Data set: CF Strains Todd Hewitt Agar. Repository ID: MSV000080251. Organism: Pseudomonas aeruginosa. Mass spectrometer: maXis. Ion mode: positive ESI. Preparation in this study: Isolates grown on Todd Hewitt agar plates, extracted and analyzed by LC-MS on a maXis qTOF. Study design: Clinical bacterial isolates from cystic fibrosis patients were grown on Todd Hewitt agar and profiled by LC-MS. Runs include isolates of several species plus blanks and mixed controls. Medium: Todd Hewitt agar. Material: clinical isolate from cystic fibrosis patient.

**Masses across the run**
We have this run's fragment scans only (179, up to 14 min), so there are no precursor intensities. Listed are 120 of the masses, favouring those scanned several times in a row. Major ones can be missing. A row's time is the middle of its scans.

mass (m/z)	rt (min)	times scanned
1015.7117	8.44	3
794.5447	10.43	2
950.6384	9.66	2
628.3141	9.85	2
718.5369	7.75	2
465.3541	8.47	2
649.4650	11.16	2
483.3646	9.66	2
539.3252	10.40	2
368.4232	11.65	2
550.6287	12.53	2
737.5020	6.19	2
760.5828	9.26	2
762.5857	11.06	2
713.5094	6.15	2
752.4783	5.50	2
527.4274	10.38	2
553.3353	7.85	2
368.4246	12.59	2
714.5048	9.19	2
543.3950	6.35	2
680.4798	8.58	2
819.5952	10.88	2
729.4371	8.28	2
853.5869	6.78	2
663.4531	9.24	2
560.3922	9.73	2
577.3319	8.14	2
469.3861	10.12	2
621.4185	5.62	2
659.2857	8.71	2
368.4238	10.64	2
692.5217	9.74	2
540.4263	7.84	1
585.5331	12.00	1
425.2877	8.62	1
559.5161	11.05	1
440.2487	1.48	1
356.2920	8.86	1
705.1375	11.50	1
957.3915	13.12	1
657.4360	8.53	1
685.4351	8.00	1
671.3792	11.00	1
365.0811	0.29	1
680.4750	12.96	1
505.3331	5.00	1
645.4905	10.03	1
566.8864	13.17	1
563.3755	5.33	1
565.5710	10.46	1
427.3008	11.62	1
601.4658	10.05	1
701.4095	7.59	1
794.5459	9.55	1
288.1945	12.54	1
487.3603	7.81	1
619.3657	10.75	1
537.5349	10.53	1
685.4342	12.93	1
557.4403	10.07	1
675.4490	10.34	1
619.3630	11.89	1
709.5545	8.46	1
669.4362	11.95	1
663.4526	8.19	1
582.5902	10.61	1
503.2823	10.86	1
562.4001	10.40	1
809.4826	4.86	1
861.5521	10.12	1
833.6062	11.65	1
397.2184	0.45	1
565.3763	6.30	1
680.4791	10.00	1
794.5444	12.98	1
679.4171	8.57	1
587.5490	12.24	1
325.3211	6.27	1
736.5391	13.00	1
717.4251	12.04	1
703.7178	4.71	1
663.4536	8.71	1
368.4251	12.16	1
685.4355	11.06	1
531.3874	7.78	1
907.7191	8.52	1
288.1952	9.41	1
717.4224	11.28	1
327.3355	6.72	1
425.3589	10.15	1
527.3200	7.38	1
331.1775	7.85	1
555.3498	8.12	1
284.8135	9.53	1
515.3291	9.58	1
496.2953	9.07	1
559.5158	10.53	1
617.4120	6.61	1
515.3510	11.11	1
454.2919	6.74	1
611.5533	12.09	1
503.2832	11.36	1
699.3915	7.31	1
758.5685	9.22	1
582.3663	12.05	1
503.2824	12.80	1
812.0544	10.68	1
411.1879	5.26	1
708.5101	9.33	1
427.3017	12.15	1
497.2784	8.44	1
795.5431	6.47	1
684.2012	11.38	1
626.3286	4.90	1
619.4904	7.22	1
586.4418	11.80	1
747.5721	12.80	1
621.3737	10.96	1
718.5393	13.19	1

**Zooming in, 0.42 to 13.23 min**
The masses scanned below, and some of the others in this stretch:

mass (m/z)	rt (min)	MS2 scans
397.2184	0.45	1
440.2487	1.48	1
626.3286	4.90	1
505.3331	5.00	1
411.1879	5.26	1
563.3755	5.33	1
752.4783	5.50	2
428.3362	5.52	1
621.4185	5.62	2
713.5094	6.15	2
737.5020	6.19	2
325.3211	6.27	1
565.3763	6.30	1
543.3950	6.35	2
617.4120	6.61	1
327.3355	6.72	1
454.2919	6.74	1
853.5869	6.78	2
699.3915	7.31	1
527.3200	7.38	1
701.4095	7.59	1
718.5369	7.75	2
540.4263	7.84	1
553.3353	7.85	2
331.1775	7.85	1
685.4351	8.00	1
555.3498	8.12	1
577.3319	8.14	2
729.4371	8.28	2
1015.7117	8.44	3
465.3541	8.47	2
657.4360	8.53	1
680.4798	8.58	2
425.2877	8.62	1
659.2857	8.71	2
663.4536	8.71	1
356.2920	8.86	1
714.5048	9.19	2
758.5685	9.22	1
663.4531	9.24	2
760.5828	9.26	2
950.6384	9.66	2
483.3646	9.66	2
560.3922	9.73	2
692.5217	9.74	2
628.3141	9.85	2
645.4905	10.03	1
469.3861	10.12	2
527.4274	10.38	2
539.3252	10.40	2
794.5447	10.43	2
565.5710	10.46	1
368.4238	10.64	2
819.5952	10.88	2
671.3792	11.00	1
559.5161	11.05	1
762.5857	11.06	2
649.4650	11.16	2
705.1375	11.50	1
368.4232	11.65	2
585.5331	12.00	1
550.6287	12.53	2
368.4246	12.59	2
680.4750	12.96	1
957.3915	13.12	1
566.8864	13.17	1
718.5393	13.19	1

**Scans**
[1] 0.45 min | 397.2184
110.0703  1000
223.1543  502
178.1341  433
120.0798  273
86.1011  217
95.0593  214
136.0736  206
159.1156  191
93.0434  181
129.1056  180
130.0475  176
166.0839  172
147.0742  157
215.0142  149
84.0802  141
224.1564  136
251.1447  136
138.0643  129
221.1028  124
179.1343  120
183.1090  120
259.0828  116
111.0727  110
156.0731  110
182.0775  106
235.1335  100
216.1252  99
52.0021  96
[M+H]+ of C17H28N6O5; a weak lead is CC(C)CC(NC(=O)C(N)Cc1cnc[nH]1)C(=O)NC(CCC(N)=O)C(=O)O or something close to it. Class: Polypeptides. A better scan would help confirm this.
Candidates for C17H28N6O5 [M+H]+, with the chance of each: CC(C)CC(NC(=O)C(N)Cc1cnc[nH]1)C(=O)NC(CCC(N)=O)C(=O)O: 9%; CCC(C)C(NC(=O)C(N)Cc1cnc[nH]1)C(=O)NC(CCC(N)=O)C(=O)O: 3%; something else: 88%
Annotated peaks: 251.1447 = C7H19N6O4+; 221.1028 = C10H13N4O2+; 183.1090 = C4H15N4O4+; 182.0775 = C4H12N3O5+; 178.1341 = C10H16N3+; 159.1156 = C12H15+; 120.0798 = C8H10N+; 110.0703 = C5H8N3+; 95.0593 = C5H7N2+; 93.0434 = C5H5N2+; 84.0802 = C5H10N+

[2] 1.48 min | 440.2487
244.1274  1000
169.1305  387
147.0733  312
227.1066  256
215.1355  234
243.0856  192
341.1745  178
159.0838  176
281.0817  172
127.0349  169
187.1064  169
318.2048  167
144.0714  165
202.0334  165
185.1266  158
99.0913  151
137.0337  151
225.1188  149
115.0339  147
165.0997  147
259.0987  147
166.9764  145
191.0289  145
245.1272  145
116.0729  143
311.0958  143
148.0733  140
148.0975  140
Fragments with one fitting formula: 99.0913 C5H11N2+.

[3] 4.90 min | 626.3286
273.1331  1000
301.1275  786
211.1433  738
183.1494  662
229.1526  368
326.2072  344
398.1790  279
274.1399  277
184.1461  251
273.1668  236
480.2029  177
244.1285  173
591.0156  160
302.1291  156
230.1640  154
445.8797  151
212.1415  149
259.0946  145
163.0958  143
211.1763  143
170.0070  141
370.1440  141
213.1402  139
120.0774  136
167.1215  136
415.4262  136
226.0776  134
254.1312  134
C31H44N7O7+; most likely C31H43N7O7 as [M+H]+. No structure assigned. A better scan would help confirm this.
Annotated peaks: 370.1440 = C13H20N7O6+; 230.1640 = C14H20N3+; 212.1415 = C15H18N+; 211.1433 = C11H19N2O2+; 183.1494 = C10H19N2O+; 170.0070 = C6H4NO5+; 163.0958 = C7H15O4+

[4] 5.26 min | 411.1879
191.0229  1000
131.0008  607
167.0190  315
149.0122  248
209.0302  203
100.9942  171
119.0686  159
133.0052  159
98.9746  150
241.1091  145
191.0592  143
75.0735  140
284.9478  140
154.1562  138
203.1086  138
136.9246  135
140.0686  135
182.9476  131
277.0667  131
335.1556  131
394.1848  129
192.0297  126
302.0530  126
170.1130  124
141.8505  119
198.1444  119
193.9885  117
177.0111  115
Fragments with one fitting formula: 119.0686 C5H11O3+.

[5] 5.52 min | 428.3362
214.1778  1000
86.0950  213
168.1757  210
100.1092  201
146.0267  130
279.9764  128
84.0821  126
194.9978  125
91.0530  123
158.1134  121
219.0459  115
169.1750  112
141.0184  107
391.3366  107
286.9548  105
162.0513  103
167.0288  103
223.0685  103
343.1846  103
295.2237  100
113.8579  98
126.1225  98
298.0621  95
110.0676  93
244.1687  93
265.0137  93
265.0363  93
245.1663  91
Best ion formula, uncertain: C24H46NO5+.

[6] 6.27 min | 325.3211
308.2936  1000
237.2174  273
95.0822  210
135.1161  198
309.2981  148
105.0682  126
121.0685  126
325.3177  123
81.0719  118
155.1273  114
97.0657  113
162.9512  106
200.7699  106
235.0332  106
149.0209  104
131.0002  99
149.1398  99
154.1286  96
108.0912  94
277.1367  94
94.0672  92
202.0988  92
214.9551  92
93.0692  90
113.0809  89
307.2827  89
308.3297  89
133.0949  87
Ion formula C20H41N2O+; adduct and structure open.
Annotated peaks: 325.3177 = C20H41N2O+ precursor; 308.2936 = C20H38NO+; 135.1161 = C10H15+; 105.0682 = C8H9+; 97.0657 = C6H9O+; 93.0692 = C7H9+

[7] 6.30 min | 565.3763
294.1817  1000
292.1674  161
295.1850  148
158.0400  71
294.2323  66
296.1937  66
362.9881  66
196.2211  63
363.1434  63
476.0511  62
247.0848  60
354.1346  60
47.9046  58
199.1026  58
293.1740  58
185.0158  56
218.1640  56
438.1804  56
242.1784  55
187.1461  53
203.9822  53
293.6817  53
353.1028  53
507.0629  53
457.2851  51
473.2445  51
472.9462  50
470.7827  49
Best ion formula, uncertain: C36H50N2NaO2+. Another ion of the same compound would help confirm this.
Annotated peaks: 294.1817 = C18H25NNaO+

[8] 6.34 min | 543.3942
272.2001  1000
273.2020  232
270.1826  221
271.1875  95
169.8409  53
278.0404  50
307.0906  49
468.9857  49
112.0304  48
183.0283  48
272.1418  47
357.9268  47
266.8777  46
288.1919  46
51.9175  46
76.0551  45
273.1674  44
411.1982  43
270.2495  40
Best ion formula, uncertain: C36H51N2O2+. A better scan would help confirm this.
Annotated peaks: 272.2001 = C18H26NO+; 272.1418 = C20H18N+; 270.1826 = C18H24NO+

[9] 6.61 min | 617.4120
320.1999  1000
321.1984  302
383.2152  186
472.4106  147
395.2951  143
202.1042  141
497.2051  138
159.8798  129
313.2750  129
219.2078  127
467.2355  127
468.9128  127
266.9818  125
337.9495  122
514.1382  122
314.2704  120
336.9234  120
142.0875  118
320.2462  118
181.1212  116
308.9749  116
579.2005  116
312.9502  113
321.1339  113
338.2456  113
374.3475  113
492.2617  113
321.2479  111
Best ion formula, uncertain: C40H54N2NaO2+. Another ion of the same compound would help confirm this.

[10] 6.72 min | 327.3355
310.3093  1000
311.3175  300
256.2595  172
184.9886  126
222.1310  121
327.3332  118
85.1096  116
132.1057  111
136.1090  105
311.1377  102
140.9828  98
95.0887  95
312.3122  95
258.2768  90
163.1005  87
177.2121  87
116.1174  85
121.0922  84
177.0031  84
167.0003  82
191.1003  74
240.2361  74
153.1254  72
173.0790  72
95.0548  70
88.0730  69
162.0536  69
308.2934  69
C20H43N2O+; most likely C20H42N2O as [M+H]+. No structure assigned.
Candidates for C20H42N2O [M+H]+, with the chance of each: palmitoylputrescine, CCCCCCCCCCCCCCCC(=O)NCCCCN: 14%; N-(2-aminoethyl)octadecanamide, CCCCCCCCCCCCCCCCCC(=O)NCCN: 10%; something else: 76%
Annotated peaks: 327.3332 = C20H43N2O+ precursor; 310.3093 = C20H40NO+; 258.2768 = C16H36NO+

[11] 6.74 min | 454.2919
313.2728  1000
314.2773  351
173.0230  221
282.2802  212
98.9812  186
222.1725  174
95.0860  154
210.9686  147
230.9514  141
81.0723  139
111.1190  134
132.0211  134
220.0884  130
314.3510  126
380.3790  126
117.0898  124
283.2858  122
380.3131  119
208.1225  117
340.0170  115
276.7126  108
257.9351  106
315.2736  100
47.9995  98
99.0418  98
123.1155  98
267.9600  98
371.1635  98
[M+H]+ of LPE 16:0, C21H44NO7P (rule-based lipid annotation).
Annotated peaks: 313.2728 = C19H37O3+; 282.2802 = C18H36NO+; 123.1155 = C9H15+; 117.0898 = C6H13O2+; 95.0860 = C7H11+

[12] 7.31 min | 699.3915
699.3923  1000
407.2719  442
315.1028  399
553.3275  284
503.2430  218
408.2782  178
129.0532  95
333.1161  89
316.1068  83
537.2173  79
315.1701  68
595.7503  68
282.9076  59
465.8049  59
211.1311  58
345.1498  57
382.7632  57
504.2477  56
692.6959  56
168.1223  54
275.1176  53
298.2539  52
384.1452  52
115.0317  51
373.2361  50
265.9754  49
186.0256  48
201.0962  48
Ion formula C34H60NaO13+; adduct and structure open. A better scan would help confirm this.

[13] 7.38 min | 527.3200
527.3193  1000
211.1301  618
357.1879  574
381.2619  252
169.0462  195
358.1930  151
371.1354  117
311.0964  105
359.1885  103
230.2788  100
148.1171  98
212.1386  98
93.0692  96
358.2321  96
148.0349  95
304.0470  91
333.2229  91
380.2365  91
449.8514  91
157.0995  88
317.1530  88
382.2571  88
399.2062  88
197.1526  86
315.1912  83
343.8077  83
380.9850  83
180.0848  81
[M+Na]+ of C26H48O9; a weak lead is Rha-C10-C10, CCCCCCCC(CC(=O)O)OC(=O)CC(CCCCCCC)OC1OC(C)C(O)C(O)C1O or something close to it.
Candidates for C26H48O9 [M+Na]+, with the chance of each: Rha-C10-C10, CCCCCCCC(CC(=O)O)OC(=O)CC(CCCCCCC)OC1OC(C)C(O)C(O)C1O: 43%; something else: 57%
Annotated peaks: 527.3193 = C26H48NaO9+ precursor; 211.1301 = C10H20NaO3+; 197.1526 = C12H21O2+; 169.0462 = C6H10NaO4+; 93.0692 = C7H9+

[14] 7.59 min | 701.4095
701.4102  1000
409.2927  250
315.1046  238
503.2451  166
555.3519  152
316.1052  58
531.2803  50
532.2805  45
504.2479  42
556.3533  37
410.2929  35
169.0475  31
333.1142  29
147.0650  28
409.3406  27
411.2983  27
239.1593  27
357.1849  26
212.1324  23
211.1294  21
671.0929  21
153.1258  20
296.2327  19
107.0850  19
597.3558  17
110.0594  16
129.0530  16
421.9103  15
[M+Na]+ of C34H62O13; a weak lead is CCCCCCCCCC(CC(=O)O)OC(=O)CC(CCCCCCC)OC1OC(C)C(O)C(O)C1OC1OC(C)C(O)C(O)C1O or something close to it. Class: Fatty Acyls.
Candidates for C34H62O13 [M+Na]+, with the chance of each: CCCCCCCCCC(CC(=O)O)OC(=O)CC(CCCCCCC)OC1OC(C)C(O)C(O)C1OC1OC(C)C(O)C(O)C1O: 38%; something else: 62%
Annotated peaks: 701.4102 = C34H62NaO13+ precursor; 597.3558 = C30H54NaO10+; 409.3406 = C27H46NaO+; 239.1593 = C12H24NaO3+; 211.1294 = C10H20NaO3+; 169.0475 = C6H10NaO4+; 147.0650 = C6H11O4+; 107.0850 = C8H11+

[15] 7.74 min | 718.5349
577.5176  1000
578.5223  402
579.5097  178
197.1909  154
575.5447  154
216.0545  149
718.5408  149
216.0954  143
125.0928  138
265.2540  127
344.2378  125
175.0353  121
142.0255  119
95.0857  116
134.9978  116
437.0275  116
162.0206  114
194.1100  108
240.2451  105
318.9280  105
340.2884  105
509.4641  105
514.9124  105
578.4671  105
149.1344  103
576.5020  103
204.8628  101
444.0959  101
phosphatidylethanolamine; PE 34:1; C39H76NO8P; [M+H]+.
Annotated peaks: 718.5408 = C39H77NO8P+ precursor; 579.5097 = C33H72O5P+; 577.5176 = C37H69O4+; 344.2378 = C25H30N+; 197.1909 = C13H25O+; 175.0353 = C3H12O6P+; 142.0255 = C2H9NO4P+; 95.0857 = C7H11+

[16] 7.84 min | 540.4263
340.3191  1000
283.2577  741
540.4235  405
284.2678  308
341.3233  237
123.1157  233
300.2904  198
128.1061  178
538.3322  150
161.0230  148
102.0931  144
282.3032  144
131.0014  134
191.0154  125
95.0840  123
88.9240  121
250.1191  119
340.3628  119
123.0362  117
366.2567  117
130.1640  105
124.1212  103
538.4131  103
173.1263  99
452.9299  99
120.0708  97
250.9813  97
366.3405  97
Best ion formula, uncertain: C31H58NO6+.

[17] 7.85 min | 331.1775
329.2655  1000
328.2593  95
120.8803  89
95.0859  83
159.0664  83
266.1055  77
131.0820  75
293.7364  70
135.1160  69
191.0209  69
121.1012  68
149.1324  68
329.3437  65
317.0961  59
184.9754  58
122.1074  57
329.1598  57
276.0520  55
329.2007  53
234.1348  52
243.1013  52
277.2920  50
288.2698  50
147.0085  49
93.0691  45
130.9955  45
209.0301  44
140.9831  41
Fragments with one fitting formula: 149.1324 C11H17+, 135.1160 C10H15+, 121.1012 C9H13+, 95.0859 C7H11+.

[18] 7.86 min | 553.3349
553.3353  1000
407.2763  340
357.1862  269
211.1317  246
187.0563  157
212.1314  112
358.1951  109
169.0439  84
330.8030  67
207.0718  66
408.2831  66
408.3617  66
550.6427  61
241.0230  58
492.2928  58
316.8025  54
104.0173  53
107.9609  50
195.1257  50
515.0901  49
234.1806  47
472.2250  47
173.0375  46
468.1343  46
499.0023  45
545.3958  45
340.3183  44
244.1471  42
C28H50NaO9+; most likely C28H50O9 as [M+Na]+. No structure assigned. Class: Fatty Acyls. A better scan would help confirm this.
Candidates for C28H50O9 [M+Na]+, with the chance of each: CCCCCCC=CCC(CC(=O)OC(CCCCCCC)CC(=O)O)OC1OC(C)C(O)C(O)C1O: 11%; CCCCCCCC=CC(CC(=O)O)OC(=O)CC(CCCCCCC)OC1OC(C)C(O)C(O)C1O (in silico): 10%; something else: 79%
Annotated peaks: 553.3353 = C28H50NaO9+ precursor; 407.2763 = C22H40NaO5+; 357.1862 = C16H30NaO7+; 211.1317 = C12H19O3+; 187.0563 = C6H12NaO5+

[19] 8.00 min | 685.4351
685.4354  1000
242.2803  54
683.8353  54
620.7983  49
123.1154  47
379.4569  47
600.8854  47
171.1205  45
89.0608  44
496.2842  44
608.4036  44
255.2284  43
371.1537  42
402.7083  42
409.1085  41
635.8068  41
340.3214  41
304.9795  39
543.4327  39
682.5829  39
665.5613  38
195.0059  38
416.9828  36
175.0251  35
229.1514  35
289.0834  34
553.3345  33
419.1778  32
Ion formula C42H63NaO4P+; adduct and structure open. Another ion of the same compound would help confirm this.

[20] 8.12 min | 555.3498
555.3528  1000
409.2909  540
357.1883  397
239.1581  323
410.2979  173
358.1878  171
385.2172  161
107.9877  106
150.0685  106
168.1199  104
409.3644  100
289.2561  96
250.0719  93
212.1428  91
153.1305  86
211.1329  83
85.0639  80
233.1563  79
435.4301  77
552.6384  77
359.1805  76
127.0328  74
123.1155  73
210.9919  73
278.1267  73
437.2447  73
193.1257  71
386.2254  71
Best ion formula, uncertain: C28H52NaO9+. A better scan would help confirm this.

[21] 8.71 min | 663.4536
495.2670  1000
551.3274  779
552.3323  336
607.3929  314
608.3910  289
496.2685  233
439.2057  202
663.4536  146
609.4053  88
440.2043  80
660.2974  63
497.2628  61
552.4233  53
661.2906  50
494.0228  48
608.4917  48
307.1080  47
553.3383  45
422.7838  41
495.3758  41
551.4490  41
C42H63O4P, [M+H]+: Tris(2,4-di-tert-butylphenyl)phosphate or an isomer (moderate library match). CC(C)(C)c1ccc(OP(=O)(Oc2ccc(C(C)(C)C)cc2C(C)(C)C)Oc2ccc(C(C)(C)C)cc2C(C)(C)C)c(C(C)(C)C)c1. Class: Organic phosphoric acids and derivatives.
Annotated peaks: 663.4536 = C42H64O4P+ precursor; 607.3929 = C38H56O4P+; 551.3274 = C34H48O4P+; 495.2670 = C30H40O4P+

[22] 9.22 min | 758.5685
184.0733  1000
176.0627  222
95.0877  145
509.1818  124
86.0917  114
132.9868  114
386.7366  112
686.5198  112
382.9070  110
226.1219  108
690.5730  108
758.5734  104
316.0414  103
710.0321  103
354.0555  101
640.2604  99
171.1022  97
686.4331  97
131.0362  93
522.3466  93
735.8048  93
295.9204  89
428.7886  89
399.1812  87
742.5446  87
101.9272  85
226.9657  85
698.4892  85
Level 3: PC 34:2 | C42H80NO8P | [M+H]+.
Annotated peaks: 758.5734 = C42H81NO8P+ precursor; 686.5198 = C42H73NO4P+; 226.1219 = C15H16NO+; 184.0733 = C5H15NO4P+; 171.1022 = C9H15O3+

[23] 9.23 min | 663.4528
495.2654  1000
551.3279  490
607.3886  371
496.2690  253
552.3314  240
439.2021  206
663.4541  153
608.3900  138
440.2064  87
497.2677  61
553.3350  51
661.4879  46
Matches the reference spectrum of Tris(2,4-di-tert-butylphenyl)phosphate. Formula C42H63O4P, ion [M+H]+, structure c1(OP(=O)(Oc2ccc(C(C)(C)C)cc2C(C)(C)C)Oc2ccc(C(C)(C)C)cc2C(C)(C)C)ccc(C(C)(C)C)cc1C(C)(C)C.
Annotated peaks: 663.4541 = C42H64O4P+ precursor; 607.3886 = C38H56O4P+; 551.3279 = C34H48O4P+; 495.2654 = C30H40O4P+; 439.2021 = C26H32O4P+

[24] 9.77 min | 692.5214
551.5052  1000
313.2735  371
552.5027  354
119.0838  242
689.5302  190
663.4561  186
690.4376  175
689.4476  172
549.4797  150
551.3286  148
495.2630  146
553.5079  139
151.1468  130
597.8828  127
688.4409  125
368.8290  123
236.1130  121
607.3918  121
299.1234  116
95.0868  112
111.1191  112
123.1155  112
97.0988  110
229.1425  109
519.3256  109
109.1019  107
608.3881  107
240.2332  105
Fragments are those of a phosphatidylethanolamine. Mass fits PE 32:0, C37H74NO8P, as [M+H]+.
Annotated peaks: 551.5052 = C35H67O4+; 313.2735 = C19H37O3+; 299.1234 = C11H24O7P+; 240.2332 = C15H30NO+; 229.1425 = C12H21O4+; 151.1468 = C11H19+; 123.1155 = C9H15+; 119.0838 = C9H11+; 109.1019 = C8H13+

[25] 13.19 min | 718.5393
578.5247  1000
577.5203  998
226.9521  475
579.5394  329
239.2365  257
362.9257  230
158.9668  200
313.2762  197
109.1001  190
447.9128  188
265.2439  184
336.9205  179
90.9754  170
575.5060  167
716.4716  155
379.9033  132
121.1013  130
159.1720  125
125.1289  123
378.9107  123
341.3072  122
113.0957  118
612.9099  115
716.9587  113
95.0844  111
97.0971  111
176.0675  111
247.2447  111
PE 34:1, C39H76NO8P, [M+H]+; phosphatidylethanolamine by its class-specific fragments.
Annotated peaks: 578.5247 = C33H73NO4P+; 577.5203 = C37H69O4+; 575.5060 = C37H67O4+; 239.2365 = C16H31O+; 121.1013 = C9H13+; 113.0957 = C7H13O+; 109.1001 = C8H13+; 95.0844 = C7H11+

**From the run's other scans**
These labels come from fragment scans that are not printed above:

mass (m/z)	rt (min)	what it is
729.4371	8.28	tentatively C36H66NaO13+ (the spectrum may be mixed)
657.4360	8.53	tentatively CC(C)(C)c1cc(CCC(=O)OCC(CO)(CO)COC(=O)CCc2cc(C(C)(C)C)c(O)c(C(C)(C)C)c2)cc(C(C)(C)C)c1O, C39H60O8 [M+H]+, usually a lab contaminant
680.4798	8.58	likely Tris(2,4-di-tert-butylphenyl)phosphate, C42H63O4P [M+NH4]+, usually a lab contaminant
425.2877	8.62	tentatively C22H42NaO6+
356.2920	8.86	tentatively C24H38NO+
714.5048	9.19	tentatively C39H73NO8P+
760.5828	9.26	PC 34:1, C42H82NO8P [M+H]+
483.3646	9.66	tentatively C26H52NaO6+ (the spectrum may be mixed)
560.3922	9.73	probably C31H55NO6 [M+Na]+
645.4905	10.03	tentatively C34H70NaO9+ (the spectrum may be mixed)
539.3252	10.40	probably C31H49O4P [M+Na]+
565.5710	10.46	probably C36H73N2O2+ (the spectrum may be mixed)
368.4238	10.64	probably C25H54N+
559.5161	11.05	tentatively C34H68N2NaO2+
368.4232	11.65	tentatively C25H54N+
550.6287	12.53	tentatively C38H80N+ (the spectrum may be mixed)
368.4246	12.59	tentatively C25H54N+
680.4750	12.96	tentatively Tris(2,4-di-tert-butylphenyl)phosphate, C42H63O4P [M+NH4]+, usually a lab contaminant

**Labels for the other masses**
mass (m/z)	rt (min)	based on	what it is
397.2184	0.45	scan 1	tentatively CC(C)CC(NC(=O)C(N)Cc1cnc[nH]1)C(=O)NC(CCC(N)=O)C(=O)O or an isomer, C17H28N6O5 [M+H]+
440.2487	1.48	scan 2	unlabelled
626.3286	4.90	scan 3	probably C31H43N7O7 [M+H]+
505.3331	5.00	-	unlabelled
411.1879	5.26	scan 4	unlabelled
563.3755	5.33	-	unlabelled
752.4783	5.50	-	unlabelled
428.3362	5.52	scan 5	tentatively C24H46NO5+
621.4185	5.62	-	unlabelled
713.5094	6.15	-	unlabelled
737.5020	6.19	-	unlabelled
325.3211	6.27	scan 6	C20H41N2O+
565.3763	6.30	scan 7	tentatively C36H50N2NaO2+
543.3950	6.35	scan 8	tentatively C36H51N2O2+
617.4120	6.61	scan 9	tentatively C40H54N2NaO2+
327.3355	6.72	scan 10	probably C20H42N2O [M+H]+
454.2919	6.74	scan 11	LPE 16:0, C21H44NO7P [M+H]+
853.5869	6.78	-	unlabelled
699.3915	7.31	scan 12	probably C34H60NaO13+
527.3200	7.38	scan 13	tentatively Rha-C10-C10 or an isomer, C26H48O9 [M+Na]+
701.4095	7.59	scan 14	tentatively CCCCCCCCCC(CC(=O)O)OC(=O)CC(CCCCCCC)OC1OC(C)C(O)C(O)C1OC1OC(C)C(O)C(O)C1O or an isomer, C34H62O13 [M+Na]+
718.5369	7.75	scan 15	PE 34:1, C39H76NO8P [M+H]+
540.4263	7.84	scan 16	tentatively C31H58NO6+
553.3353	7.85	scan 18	probably C28H50O9 [M+Na]+
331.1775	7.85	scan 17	unlabelled
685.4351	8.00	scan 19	probably C42H63NaO4P+
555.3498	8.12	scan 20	tentatively C28H52NaO9+
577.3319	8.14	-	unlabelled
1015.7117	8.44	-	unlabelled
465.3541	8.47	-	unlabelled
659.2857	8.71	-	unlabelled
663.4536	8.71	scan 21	tentatively Tris(2,4-di-tert-butylphenyl)phosphate or an isomer, C42H63O4P [M+H]+, usually a lab contaminant
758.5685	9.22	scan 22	PC 34:2, C42H80NO8P [M+H]+
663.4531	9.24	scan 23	putatively Tris(2,4-di-tert-butylphenyl)phosphate, C42H63O4P [M+H]+, usually a lab contaminant
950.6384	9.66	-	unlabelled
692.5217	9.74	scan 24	PE 32:0, C37H74NO8P [M+H]+
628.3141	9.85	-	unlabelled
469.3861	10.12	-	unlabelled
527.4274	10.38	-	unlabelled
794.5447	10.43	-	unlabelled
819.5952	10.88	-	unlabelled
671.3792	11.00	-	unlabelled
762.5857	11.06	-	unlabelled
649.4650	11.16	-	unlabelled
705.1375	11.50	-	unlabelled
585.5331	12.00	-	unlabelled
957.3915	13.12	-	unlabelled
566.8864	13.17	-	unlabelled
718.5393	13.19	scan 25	PE 34:1, C39H76NO8P [M+H]+